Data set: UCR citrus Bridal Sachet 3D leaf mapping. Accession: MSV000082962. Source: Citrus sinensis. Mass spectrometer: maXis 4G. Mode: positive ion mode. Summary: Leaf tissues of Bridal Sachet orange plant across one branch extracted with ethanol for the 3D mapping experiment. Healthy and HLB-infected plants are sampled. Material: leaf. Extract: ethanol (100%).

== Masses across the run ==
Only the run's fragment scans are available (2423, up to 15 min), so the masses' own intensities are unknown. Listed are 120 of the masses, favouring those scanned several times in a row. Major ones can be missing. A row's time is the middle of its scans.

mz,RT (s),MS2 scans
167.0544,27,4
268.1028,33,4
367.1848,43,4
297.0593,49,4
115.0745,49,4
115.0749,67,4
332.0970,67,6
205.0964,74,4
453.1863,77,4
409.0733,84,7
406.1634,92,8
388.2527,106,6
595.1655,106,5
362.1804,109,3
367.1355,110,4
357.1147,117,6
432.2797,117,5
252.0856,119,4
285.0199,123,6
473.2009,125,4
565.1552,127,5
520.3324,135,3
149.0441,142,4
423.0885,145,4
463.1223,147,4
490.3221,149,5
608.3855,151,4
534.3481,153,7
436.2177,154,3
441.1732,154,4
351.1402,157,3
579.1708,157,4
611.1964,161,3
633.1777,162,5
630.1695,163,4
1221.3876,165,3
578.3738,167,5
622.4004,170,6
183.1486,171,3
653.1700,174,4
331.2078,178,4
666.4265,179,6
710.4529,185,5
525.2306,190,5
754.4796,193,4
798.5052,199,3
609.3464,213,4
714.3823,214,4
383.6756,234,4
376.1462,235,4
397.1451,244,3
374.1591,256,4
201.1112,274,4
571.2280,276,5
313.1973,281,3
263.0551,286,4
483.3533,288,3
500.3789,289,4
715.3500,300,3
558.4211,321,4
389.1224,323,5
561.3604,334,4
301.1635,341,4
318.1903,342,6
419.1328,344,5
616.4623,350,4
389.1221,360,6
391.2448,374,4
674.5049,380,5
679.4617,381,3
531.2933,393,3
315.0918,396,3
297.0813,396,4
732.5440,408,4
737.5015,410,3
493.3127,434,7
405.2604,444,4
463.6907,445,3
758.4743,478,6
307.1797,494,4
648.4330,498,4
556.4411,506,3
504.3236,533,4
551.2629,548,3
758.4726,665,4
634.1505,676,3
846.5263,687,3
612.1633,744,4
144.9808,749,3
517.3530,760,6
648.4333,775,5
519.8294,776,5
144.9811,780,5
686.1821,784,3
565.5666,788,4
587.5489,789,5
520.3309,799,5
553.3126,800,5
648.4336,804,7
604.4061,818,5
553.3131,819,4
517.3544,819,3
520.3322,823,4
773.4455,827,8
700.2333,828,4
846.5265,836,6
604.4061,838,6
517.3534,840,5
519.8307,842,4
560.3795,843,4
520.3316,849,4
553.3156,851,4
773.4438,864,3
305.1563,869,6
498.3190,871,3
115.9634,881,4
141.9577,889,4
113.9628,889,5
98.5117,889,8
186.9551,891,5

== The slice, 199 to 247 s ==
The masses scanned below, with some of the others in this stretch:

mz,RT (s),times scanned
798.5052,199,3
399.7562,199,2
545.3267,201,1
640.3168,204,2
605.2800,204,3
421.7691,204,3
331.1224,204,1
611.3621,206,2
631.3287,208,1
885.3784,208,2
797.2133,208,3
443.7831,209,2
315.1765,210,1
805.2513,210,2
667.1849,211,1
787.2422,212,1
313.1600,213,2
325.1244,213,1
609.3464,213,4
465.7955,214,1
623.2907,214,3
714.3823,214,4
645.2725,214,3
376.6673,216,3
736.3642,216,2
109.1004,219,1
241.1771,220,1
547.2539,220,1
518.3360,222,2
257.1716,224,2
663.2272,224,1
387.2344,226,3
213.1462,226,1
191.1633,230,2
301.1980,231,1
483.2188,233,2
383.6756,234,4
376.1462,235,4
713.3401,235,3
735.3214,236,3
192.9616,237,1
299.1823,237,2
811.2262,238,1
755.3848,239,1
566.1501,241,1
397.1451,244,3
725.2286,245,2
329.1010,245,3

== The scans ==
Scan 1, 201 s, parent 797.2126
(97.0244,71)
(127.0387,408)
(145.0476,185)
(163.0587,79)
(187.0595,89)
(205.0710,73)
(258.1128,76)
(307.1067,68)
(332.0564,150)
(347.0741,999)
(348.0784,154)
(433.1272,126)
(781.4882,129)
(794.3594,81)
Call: C35H41O21+; most likely C35H40O21 as [M+H]+. No structure assigned.
Assigned peaks:
433.1272 C25H21O7+
347.0741 C17H15O8+
205.0710 C8H13O6+
187.0595 C8H11O5+
163.0587 C6H11O5+
145.0476 C6H9O4+
127.0387 C6H7O3+

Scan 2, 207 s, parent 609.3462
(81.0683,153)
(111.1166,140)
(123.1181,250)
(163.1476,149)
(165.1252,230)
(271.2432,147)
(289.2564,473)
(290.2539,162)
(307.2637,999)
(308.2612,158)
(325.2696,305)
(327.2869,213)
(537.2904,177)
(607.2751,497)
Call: By mass alone: 163.1476 C12H19+, 111.1166 C8H15+.

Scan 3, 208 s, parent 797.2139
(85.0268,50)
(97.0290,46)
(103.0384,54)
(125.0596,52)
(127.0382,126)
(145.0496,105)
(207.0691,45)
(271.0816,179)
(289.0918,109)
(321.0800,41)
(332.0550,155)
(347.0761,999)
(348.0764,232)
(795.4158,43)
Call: C35H41O21+; most likely C35H40O21 as [M+H]+. No structure assigned.
Assigned peaks:
347.0761 C17H15O8+
321.0800 C12H17O10+
289.0918 C12H17O8+
271.0816 C12H15O7+
145.0496 C6H9O4+
127.0382 C6H7O3+
125.0596 C7H9O2+
103.0384 C4H7O3+
97.0290 C5H5O2+
85.0268 C4H5O2+

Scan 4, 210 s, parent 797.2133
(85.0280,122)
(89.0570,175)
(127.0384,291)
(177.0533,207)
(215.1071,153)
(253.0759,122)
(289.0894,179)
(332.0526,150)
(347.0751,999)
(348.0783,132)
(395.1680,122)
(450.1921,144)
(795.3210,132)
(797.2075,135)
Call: Tentative composition C35H41O21+.
Assigned peaks:
797.2075 C35H41O21+ precursor
395.1680 C20H27O8+
347.0751 C17H15O8+
289.0894 C12H17O8+
215.1071 C14H15O2+
177.0533 C10H9O3+
127.0384 C6H7O3+
85.0280 C4H5O2+

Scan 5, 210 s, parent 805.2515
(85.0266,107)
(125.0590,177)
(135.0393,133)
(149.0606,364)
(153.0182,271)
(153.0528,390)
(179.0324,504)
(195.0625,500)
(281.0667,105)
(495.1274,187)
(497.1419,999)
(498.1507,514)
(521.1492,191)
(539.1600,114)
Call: Tentative composition C38H45O19+.
Assigned peaks:
539.1600 C21H31O16+
521.1492 C21H29O15+
497.1419 C26H25O10+
495.1274 C26H23O10+
281.0667 C13H13O7+
179.0324 C9H7O4+
153.0528 C8H9O3+
153.0182 C7H5O4+
149.0606 C9H9O2+
125.0590 C7H9O2+
85.0266 C4H5O2+

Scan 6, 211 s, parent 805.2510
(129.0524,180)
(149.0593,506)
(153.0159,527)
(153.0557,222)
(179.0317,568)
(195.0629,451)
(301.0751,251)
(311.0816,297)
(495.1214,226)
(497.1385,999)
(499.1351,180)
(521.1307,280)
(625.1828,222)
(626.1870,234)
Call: Precursor loses C6H12O6 to 625.1828.

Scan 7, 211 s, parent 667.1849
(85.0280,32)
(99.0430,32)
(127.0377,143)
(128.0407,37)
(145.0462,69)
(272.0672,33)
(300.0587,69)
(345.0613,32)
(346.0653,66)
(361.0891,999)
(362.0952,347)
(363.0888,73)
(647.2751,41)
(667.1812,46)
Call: C30H35O17+; most likely C30H34O17 as [M+H]+. No structure assigned. Class: Flavonoids.
Chance of each structure for C30H34O17 [M+H]+:
COc1cc(-c2cc(=O)c3c(O)c(OC)c(OC4OC(COC(=O)CC(C)(O)CC(=O)O)C(O)C(O)C4O)c(OC)c3o2)ccc1O: 13%
COc1cc(-c2cc(=O)c3c(O)c(OC)c(O)c(OC)c3o2)ccc1OC1OC(COC(=O)CC(C)(O)CC(=O)O)C(O)C(O)C1O: 9%
COc1cc(-c2cc(=O)c3c(O)c(OC)c(OC4OC(COC(=O)CC(C)(O)CC(=O)O)C(O)C(O)C4O)cc3o2)cc(OC)c1O (in silico): 7%
not listed: 71%
Assigned peaks:
667.1812 C30H35O17+ precursor
363.0888 C14H19O11+
361.0891 C18H17O8+
127.0377 C6H7O3+

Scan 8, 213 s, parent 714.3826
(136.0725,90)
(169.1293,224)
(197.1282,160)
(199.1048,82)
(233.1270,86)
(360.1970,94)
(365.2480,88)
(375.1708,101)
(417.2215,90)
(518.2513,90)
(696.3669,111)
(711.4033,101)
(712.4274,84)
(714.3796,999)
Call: C35H52N7O9+; most likely C35H51N7O9 as [M+H]+. No structure assigned. Class: Carboxylic acids and derivatives. This scan alone may not settle the call.
Chance of each structure for C35H51N7O9 [M+H]+:
CC(C)C1NC(=O)C2CCCN2C(=O)C(C(C)C)NC(=O)C2CCCN2C(=O)C(C(C)O)NC(=O)CNC(=O)C(Cc2ccc(O)cc2)NC1=O (in silico): 19%
not listed: 81%
Assigned peaks:
714.3796 C35H52N7O9+ precursor
696.3669 C35H50N7O8+ (H2O lost)
233.1270 C13H17N2O2+
199.1048 C4H15N4O5+
197.1282 C10H17N2O2+

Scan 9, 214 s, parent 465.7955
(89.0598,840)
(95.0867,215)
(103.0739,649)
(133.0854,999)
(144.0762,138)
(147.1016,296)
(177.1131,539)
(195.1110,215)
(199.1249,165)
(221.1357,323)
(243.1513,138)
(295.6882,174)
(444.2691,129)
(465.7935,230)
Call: By mass alone: 95.0867 C7H11+, 89.0598 C4H9O2+.

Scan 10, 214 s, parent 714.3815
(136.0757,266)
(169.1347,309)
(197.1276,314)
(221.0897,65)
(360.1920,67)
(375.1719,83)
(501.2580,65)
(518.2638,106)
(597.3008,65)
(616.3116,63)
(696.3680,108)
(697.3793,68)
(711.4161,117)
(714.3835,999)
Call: Tentative composition C35H52N7O9+.
Assigned peaks:
714.3835 C35H52N7O9+ precursor
696.3680 C35H50N7O8+ (H2O lost)
197.1276 C10H17N2O2+
136.0757 C8H10NO+

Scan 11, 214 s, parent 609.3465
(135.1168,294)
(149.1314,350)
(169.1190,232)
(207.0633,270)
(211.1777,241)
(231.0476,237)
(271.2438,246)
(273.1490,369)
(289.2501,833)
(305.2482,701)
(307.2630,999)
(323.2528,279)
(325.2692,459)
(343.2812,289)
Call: By mass alone: 135.1168 C10H15+.

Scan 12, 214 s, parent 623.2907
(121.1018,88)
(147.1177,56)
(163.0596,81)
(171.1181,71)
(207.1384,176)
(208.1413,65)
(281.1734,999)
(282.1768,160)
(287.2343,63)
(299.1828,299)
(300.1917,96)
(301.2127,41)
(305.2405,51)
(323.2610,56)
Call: Precursor loses C12H20O10 to 299.1828. By mass alone: 121.1018 C9H13+.

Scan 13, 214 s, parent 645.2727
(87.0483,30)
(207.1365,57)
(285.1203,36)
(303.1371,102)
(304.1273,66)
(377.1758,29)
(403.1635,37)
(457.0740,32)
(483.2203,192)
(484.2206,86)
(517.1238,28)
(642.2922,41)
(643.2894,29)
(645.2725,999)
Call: Precursor loses C6H10O5 to 483.2203.

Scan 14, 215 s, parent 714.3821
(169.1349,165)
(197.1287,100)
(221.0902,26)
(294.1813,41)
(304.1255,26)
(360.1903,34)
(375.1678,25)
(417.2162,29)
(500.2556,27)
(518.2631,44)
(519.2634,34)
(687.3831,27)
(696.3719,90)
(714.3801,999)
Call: C35H52N7O9+; most likely C35H51N7O9 as [M+H]+. No structure assigned. Class: Carboxylic acids and derivatives.
Chance of each structure for C35H51N7O9 [M+H]+:
CC(C)C1NC(=O)C2CCCN2C(=O)C(C(C)C)NC(=O)C2CCCN2C(=O)C(C(C)O)NC(=O)CNC(=O)C(Cc2ccc(O)cc2)NC1=O (in silico): 21%
not listed: 79%
Assigned peaks:
714.3801 C35H52N7O9+ precursor
696.3719 C35H50N7O8+ (H2O lost)
417.2162 C26H29N2O3+
221.0902 C11H13N2O3+
197.1287 C10H17N2O2+

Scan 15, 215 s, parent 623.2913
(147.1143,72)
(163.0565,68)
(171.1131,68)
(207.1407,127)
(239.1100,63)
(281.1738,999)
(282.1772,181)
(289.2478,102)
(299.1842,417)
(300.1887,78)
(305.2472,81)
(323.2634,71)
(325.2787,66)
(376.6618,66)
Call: Precursor loses C12H20O10 to 299.1842.

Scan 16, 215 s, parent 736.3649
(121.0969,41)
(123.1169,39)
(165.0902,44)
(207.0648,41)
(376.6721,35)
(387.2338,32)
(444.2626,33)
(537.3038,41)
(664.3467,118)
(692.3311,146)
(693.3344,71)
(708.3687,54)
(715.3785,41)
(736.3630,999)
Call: Elutes with scan 8, and the two masses fit one molecule, C35H51N7O9, as [M+H]+ there and [M+Na]+ here. The ion is then C35H51N7NaO9+.
Assigned peaks:
736.3630 C35H51N7NaO9+ precursor
708.3687 C34H51N7NaO8+ (CO lost)
165.0902 C10H13O2+
123.1169 C9H15+

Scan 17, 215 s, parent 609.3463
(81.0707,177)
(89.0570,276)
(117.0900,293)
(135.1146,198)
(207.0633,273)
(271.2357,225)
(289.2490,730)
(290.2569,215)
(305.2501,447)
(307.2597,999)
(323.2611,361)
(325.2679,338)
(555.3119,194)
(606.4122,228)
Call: Precursor loses 3 H2O to 555.3119. By mass alone: 81.0707 C6H9+.

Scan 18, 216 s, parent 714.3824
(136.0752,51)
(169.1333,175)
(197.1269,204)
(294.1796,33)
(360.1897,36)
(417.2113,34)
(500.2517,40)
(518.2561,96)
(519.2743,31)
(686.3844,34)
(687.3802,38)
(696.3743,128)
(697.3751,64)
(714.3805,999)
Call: C35H52N7O9+; most likely C35H51N7O9 as [M+H]+. No structure assigned. Class: Carboxylic acids and derivatives.
Chance of each structure for C35H51N7O9 [M+H]+:
CC(C)C1NC(=O)C2CCCN2C(=O)C(C(C)C)NC(=O)C2CCCN2C(=O)C(C(C)O)NC(=O)CNC(=O)C(Cc2ccc(O)cc2)NC1=O (in silico): 21%
not listed: 79%
Assigned peaks:
714.3805 C35H52N7O9+ precursor
696.3743 C35H50N7O8+ (H2O lost)
686.3844 C34H52N7O8+ (CO lost)
500.2517 C25H34N5O6+
294.1796 C15H24N3O3+
197.1269 C10H17N2O2+
169.1333 C9H17N2O+
136.0752 C8H10NO+

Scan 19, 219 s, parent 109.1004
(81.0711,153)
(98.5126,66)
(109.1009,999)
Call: Tentative composition C8H13+. May be an in-source fragment.
Assigned peaks:
109.1009 C8H13+ precursor
81.0711 C6H9+ (C2H4 lost)

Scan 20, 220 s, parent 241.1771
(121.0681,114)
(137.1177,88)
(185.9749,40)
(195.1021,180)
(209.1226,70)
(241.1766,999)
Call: Ion formula C12H26NaO3+; adduct and structure open. This ion alone may not settle the call.

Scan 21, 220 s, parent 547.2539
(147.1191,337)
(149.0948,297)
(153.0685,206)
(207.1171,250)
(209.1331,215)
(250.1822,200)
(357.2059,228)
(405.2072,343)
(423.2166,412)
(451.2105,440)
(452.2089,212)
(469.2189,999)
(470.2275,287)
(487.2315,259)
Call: Tentative composition C29H39O10+.
Assigned peaks:
487.2315 C27H35O8+ (C2H4O2 lost)
469.2189 C27H33O7+ (C2H6O3 lost)
451.2105 C27H31O6+
423.2166 C26H31O5+ (C3H8O5 lost)
357.2059 C22H29O4+ (C7H10O6 lost)
209.1331 C16H17+
207.1171 C16H15+
153.0685 C12H9+
149.0948 C10H13O+

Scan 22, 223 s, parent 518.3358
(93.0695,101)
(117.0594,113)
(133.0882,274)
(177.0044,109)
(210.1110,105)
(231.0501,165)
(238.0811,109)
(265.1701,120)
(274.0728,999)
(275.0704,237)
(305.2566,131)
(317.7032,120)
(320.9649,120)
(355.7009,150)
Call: By mass alone: 93.0695 C7H9+.

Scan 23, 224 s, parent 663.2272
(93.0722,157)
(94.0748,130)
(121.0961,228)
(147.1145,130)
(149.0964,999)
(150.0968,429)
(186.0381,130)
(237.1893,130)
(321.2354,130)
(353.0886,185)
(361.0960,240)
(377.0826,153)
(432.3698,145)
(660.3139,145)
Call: Unknown.

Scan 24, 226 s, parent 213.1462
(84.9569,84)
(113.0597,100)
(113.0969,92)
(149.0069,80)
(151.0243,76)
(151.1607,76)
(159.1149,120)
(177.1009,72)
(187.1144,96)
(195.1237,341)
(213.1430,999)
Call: Precursor loses 3 H2O to 159.1149.

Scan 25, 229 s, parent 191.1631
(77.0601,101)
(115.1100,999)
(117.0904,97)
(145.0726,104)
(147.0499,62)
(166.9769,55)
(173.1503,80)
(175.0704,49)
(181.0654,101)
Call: C10H23O3+; most likely C10H22O3 as [M+H]+. No structure assigned. Class: Organooxygen compounds.
Chance of each structure for C10H22O3 [M+H]+:
1-(1-butoxypropan-2-yloxy)propan-2-ol, CCCCOCC(C)OCC(C)O: 30%
not listed: 70%
Assigned peaks:
117.0904 C6H13O2+ (C4H10O lost)
115.1100 C7H15O+ (C3H8O2 lost)
77.0601 C3H9O2+ (C7H14O lost)

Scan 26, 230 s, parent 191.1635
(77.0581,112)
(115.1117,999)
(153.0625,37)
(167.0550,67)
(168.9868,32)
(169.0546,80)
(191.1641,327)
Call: Tentative composition C10H23O3+.
Assigned peaks:
191.1641 C10H23O3+ precursor
115.1117 C7H15O+ (C3H8O2 lost)
77.0581 C3H9O2+ (C7H14O lost)

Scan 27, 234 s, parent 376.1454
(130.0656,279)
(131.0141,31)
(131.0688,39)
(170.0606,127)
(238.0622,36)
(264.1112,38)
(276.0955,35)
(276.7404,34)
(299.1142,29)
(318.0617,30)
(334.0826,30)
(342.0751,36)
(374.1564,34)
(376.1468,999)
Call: By mass alone: 130.0656 C9H8N+.

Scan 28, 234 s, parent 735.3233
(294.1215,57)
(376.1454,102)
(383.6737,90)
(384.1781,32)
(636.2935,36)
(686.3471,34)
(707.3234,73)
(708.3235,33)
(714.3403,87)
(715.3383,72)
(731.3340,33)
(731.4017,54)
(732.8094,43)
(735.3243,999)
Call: Tentatively Citrusin II, CC1NC(=O)C2CCCN2C(=O)CNC(=O)CNC(=O)C(Cc2c[nH]c3ccccc23)NC(=O)C(Cc2ccccc2)NC(=O)C2CCCN2C1=O or a related isomer (C37H44N8O7, [M+Na]+). This scan alone may not settle the call.
Assigned peaks:
735.3243 C37H44N8NaO7+ precursor
707.3234 C36H44N8NaO6+ (CO lost)

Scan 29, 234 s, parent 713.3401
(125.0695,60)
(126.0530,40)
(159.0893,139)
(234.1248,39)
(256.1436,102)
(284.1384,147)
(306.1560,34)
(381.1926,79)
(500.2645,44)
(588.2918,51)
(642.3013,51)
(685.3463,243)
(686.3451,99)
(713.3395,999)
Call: Appears at about the same time as scan 28, and the two masses fit one molecule, C37H44N8O7, as [M+Na]+ there and [M+H]+ here. That would make the ion C37H45N8O7+.
Chance of each structure for C37H44N8O7 [M+H]+:
CC1NC(=O)CNC(=O)CNC(=O)C(Cc2ccccc2)NC(=O)C(Cc2c[nH]c3ccccc23)NC(=O)C2CCCN2C(=O)C2CCCN2C1=O (in silico): 21%
not listed: 79%
Assigned peaks:
713.3395 C37H45N8O7+ precursor
685.3463 C36H45N8O6+ (CO lost)
642.3013 C34H40N7O6+ (C3H5NO lost)
284.1384 C16H18N3O2+
256.1436 C15H18N3O+
125.0695 C6H9N2O+

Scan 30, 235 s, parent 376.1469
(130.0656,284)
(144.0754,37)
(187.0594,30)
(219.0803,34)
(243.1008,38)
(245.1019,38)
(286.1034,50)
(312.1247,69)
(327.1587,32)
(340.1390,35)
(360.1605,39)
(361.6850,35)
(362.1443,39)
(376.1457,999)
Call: By mass alone: 130.0656 C9H8N+.

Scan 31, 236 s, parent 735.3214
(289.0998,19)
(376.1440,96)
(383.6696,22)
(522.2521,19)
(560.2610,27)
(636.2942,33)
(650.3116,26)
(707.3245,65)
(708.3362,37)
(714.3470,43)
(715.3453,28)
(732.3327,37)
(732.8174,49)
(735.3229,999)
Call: Tentatively Citrusin II, CC1NC(=O)C2CCCN2C(=O)CNC(=O)CNC(=O)C(Cc2c[nH]c3ccccc23)NC(=O)C(Cc2ccccc2)NC(=O)C2CCCN2C1=O or a related isomer (C37H44N8O7, [M+Na]+). This scan alone may not settle the call.
Assigned peaks:
735.3229 C37H44N8NaO7+ precursor
707.3245 C36H44N8NaO6+ (CO lost)
650.3116 C36H40N7O5+ (CH4NNaO2 lost)

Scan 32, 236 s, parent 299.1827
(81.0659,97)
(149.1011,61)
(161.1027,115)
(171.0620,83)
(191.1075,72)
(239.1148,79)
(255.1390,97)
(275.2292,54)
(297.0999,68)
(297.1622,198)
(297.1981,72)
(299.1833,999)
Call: Tentative composition C16H27O5+. This scan alone may not settle the call.

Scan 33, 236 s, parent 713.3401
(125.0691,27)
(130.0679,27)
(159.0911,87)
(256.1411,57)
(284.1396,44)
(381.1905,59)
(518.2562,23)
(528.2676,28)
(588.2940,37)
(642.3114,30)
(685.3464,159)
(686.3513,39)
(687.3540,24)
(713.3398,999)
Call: Appears at about the same time as scan 28, and together they fit one molecule, C37H44N8O7, as [M+Na]+ there and [M+H]+ here. So this ion is probably C37H45N8O7+.
Chance of each structure for C37H44N8O7 [M+H]+:
CC1NC(=O)CNC(=O)CNC(=O)C(Cc2ccccc2)NC(=O)C(Cc2c[nH]c3ccccc23)NC(=O)C2CCCN2C(=O)C2CCCN2C1=O (in silico): 21%
not listed: 79%
Assigned peaks:
713.3398 C37H45N8O7+ precursor
685.3464 C36H45N8O6+ (CO lost)
159.0911 C10H11N2+

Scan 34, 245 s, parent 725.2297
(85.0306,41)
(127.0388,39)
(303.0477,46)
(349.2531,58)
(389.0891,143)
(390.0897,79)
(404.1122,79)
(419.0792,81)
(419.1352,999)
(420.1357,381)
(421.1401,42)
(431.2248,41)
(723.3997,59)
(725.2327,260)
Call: C33H41O18+; most likely C33H40O18 as [M+H]+. No structure assigned. Class: Flavonoids.
Assigned peaks:
725.2327 C33H41O18+ precursor
431.2248 C21H35O9+
419.0792 C16H19O13+
389.0891 C12H21O14+
349.2531 C25H33O+
303.0477 C15H11O7+

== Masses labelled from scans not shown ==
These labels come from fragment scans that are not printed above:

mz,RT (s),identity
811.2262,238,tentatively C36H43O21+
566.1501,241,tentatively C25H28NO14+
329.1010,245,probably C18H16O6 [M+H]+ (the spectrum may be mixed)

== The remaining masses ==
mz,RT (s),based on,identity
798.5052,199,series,"likely an ethoxylated polymer, in a series 44.026 Da apart in neutral mass"
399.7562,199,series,"likely an ethoxylated polymer, in a series 44.026 Da apart in neutral mass"
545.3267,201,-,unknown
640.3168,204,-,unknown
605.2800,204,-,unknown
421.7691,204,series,"likely an ethoxylated polymer, in a series 44.026 Da apart in neutral mass"
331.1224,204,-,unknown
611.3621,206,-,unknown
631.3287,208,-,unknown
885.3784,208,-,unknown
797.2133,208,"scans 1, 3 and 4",probably C35H40O21 [M+H]+
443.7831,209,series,"likely an ethoxylated polymer, in a series 44.026 Da apart in neutral mass"
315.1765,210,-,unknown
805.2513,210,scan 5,tentatively C38H45O19+
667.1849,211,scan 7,probably C30H34O17 [M+H]+
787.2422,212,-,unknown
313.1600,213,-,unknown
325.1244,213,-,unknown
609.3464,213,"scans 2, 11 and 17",unknown
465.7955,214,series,"likely an ethoxylated polymer, in a series 44.026 Da apart in neutral mass"
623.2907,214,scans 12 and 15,unknown
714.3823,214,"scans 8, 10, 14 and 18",probably C35H51N7O9 [M+H]+
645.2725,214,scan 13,unknown
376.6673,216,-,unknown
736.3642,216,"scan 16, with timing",probably [M+Na]+ of the molecule that gives 714.3823 (C35H51N7O9)
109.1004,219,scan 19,tentatively C8H13+
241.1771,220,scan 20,probably C12H26NaO3+
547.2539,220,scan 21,tentatively C29H39O10+
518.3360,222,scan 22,unknown
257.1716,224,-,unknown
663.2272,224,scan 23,unknown
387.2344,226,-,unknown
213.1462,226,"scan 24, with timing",probably [M+Na]+ of the molecule that gives 191.1633 (C10H22O3)
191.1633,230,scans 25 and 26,probably C10H22O3 [M+H]+
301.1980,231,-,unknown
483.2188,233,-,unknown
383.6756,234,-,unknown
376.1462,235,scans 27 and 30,unknown
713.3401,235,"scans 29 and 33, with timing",probably [M+H]+ of the molecule that gives 735.3214 (tentatively Citrusin II or an isomer)
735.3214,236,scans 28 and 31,"tentatively Citrusin II or an isomer, C37H44N8O7 [M+Na]+"
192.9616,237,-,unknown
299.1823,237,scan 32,tentatively C16H27O5+
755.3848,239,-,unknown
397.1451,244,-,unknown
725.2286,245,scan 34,probably C33H40O18 [M+H]+

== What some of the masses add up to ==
- At 214 s, 2 masses probably come from one molecule, C35H51N7O9: 714.3823 [M+H]+ and 736.3642 [M+Na]+.
- At 230 s, 2 masses probably come from one molecule, C10H22O3: 191.1633 [M+H]+ and 213.1462 [M+Na]+.
- At 236 s, 2 masses probably come from one molecule, tentatively Citrusin II or an isomer (C37H44N8O7): 735.3214 [M+Na]+ and 713.3401 [M+H]+.